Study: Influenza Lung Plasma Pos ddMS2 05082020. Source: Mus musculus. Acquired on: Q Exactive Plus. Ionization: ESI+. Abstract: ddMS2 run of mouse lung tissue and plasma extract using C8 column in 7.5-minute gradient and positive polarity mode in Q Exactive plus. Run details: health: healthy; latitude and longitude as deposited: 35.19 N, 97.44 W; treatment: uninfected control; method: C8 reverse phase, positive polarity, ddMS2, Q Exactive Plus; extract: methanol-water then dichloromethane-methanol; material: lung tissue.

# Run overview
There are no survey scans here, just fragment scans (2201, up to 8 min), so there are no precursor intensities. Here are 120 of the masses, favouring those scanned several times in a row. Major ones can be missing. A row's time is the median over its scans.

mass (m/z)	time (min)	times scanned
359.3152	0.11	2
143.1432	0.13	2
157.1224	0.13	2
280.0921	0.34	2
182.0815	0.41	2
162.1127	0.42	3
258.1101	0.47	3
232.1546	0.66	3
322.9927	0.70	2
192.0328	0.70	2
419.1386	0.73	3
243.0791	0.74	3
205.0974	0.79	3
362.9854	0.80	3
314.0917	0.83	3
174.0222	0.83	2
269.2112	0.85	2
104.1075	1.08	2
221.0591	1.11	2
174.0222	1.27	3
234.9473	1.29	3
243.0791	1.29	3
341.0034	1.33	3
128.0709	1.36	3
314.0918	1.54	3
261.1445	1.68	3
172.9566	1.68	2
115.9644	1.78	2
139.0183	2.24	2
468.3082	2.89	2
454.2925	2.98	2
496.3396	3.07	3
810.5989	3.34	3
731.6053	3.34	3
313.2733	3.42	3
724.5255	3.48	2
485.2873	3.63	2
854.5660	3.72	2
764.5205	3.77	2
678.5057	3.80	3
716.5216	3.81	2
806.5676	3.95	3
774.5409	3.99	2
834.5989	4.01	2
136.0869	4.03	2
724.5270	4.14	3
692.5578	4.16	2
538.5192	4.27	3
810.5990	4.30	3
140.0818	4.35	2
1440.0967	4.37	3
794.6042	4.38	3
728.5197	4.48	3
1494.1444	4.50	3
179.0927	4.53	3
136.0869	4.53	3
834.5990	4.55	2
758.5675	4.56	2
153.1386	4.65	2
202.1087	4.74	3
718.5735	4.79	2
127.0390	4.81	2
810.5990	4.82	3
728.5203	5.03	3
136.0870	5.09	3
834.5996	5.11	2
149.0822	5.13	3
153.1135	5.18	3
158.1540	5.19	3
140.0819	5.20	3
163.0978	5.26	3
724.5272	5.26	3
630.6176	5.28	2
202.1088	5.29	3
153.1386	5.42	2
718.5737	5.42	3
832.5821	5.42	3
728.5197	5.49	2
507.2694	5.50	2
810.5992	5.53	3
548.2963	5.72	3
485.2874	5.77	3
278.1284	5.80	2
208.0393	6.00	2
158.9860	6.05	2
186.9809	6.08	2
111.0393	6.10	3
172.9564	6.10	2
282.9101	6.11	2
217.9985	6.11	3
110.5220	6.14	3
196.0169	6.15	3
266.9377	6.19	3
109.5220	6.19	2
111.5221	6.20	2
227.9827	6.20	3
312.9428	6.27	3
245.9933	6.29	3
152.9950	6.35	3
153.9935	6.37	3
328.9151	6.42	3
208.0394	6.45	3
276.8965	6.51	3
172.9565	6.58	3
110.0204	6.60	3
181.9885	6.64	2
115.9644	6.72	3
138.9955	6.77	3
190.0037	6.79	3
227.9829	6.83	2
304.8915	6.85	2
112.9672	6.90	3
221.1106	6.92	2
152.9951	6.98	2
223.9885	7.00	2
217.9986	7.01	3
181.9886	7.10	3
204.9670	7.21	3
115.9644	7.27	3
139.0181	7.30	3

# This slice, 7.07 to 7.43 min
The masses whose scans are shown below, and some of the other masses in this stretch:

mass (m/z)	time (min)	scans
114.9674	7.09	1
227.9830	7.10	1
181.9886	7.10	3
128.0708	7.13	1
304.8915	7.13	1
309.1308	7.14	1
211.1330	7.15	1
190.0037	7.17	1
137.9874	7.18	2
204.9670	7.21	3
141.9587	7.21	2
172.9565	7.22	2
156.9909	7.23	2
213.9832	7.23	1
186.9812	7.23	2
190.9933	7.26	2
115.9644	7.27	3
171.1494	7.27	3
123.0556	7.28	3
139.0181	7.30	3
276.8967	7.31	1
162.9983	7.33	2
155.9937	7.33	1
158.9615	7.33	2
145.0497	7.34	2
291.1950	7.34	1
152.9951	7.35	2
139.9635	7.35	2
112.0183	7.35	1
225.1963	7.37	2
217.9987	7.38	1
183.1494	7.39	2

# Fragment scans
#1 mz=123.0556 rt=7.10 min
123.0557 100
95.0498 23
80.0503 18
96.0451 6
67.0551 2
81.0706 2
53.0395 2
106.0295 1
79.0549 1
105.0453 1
The ion is C6H7N2O+. Confidence 1.00. Class: Pyridines and derivatives.
Annotated peaks:
  53.0395: C4H5+ loss of C2H2N2O
  67.0551: C5H7+ loss of CN2O
  80.0503: C5H6N+ loss of HNCO
  96.0451: C5H6NO+ loss of HCN
  105.0453: C6H5N2+ loss of H2O
  106.0295: C6H4NO+ loss of NH3
  123.0557: precursor

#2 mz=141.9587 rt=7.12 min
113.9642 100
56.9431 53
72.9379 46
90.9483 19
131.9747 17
Likely inorganic or metal-containing ion. Confidence 0.80.

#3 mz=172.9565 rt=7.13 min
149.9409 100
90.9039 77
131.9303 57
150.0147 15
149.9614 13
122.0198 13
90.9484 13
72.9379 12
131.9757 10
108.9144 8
Likely inorganic or metal-containing ion. Confidence 0.80.

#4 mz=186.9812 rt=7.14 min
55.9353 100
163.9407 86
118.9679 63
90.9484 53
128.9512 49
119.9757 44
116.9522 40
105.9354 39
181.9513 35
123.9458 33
Likely inorganic or metal-containing ion. Confidence 0.80.

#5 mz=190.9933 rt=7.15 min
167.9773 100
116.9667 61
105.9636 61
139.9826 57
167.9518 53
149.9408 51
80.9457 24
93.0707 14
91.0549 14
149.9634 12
Likely inorganic or metal-containing ion. Confidence 0.65.

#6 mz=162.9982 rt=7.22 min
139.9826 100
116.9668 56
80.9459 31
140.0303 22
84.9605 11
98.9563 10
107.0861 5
Likely inorganic or metal-containing ion. A better scan would help confirm this. Confidence 0.78.

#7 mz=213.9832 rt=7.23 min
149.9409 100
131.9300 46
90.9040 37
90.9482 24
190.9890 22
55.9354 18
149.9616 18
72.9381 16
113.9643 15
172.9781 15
Likely inorganic or metal-containing ion. Confidence 0.80.

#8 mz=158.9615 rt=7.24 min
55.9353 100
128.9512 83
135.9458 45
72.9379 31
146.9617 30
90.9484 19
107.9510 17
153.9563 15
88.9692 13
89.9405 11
Likely salt cluster ion. Confidence 0.80.

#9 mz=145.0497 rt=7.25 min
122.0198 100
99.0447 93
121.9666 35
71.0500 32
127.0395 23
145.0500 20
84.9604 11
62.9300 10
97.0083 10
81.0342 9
The ion is C6H9O4+. Confidence 0.99.
Annotated peaks:
  71.0500: C4H7O+ loss of C2H2O3
  81.0342: C5H5O+ loss of CH2O2 + H2O
  99.0447: C5H7O2+ loss of CH2O2
  127.0395: C6H7O3+ loss of H2O
  145.0500: precursor

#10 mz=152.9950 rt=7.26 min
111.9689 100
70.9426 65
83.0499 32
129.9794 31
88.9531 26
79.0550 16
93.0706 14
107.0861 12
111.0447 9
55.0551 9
No confident formula. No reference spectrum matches.

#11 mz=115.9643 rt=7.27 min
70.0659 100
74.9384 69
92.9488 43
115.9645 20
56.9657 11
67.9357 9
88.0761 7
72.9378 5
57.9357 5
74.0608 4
Reads as nickel adduct ion (NiC2H4NO+). Confidence 0.82.

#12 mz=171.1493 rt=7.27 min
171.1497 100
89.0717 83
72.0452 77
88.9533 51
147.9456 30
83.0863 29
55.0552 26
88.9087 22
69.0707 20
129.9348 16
C9H19N2O+; most likely C9H18N2O as [M+H]+. No structure assigned. Confidence 0.86.
Possible structures for C9H18N2O [M+H]+ (probability):
  3-Cyclohexyl-1,1-dimethylurea, CN(C)C(=O)NC1CCCCC1, p=39%
  something else, p=61%
Annotated peaks:
  55.0552: C4H7+
  69.0707: C5H9+
  72.0452: C3H6NO+ loss of C6H13N
  83.0863: C6H11+ loss of C3H8N2O
  89.0717: C3H9N2O+ loss of C6H10
  171.1497: precursor

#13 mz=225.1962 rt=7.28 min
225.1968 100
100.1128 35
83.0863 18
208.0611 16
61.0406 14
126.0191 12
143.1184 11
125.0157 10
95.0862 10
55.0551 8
Likely Dicyclohexylurea, O=C(NC1CCCCC1)NC1CCCCC1 or a close isomer (C13H24N2O, [M+H]+). Confidence 0.88.
Possible structures for C13H24N2O [M+H]+ (probability):
  Dicyclohexylurea, O=C(NC1CCCCC1)NC1CCCCC1, p=46%
  something else, p=54%
Annotated peaks:
  55.0551: C4H7+
  83.0863: C6H11+
  95.0862: C7H11+
  100.1128: C6H14N+
  143.1184: C7H15N2O+ loss of C6H10
  225.1968: precursor

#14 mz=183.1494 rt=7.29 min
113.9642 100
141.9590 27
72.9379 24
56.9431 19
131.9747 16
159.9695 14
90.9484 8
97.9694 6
Likely inorganic or metal-containing ion. Confidence 0.80.

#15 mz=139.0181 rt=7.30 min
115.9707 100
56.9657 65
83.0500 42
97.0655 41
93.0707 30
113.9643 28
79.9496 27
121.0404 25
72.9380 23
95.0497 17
No confident formula. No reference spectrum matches.

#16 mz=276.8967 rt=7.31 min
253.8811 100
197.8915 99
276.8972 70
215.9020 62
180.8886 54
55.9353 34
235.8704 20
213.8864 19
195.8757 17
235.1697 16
Likely inorganic or metal-containing ion. Confidence 0.80.

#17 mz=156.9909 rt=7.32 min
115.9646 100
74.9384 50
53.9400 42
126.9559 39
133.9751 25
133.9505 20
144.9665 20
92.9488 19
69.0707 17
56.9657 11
Likely inorganic or metal-containing ion. Confidence 0.80.

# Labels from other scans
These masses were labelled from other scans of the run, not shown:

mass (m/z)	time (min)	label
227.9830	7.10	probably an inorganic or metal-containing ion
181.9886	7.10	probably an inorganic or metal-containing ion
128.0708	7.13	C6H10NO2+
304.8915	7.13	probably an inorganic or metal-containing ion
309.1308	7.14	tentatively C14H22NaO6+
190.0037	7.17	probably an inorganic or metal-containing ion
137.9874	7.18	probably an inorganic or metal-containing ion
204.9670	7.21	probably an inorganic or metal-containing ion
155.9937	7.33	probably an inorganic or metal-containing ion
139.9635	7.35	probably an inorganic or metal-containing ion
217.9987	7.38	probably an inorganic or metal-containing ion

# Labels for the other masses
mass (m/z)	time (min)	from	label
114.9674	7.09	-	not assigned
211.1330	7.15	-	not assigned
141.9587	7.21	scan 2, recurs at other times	probably an inorganic or metal-containing ion (perhaps background, or a peak's tail)
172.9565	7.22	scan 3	probably an inorganic or metal-containing ion
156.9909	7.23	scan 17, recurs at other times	probably an inorganic or metal-containing ion (perhaps background, or a peak's tail)
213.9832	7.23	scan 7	probably an inorganic or metal-containing ion
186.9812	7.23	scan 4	probably an inorganic or metal-containing ion
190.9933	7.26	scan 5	probably an inorganic or metal-containing ion
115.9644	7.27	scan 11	probably a nickel adduct ion
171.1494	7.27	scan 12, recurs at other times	probably C9H18N2O [M+H]+ (perhaps background, or a peak's tail)
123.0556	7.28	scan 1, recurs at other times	C6H7N2O+ (perhaps background, or a peak's tail)
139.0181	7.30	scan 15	not assigned
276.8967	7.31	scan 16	probably an inorganic or metal-containing ion
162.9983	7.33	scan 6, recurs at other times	probably an inorganic or metal-containing ion (perhaps background, or a peak's tail)
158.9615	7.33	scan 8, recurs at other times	probably a salt cluster ion (perhaps background, or a peak's tail)
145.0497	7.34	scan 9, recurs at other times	C6H9O4+ (perhaps background, or a peak's tail)
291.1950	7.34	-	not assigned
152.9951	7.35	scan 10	not assigned
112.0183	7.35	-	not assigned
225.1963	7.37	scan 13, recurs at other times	likely Dicyclohexylurea or an isomer, C13H24N2O [M+H]+, usually a lab contaminant (perhaps background, or a peak's tail)
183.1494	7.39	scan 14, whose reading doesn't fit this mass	not assigned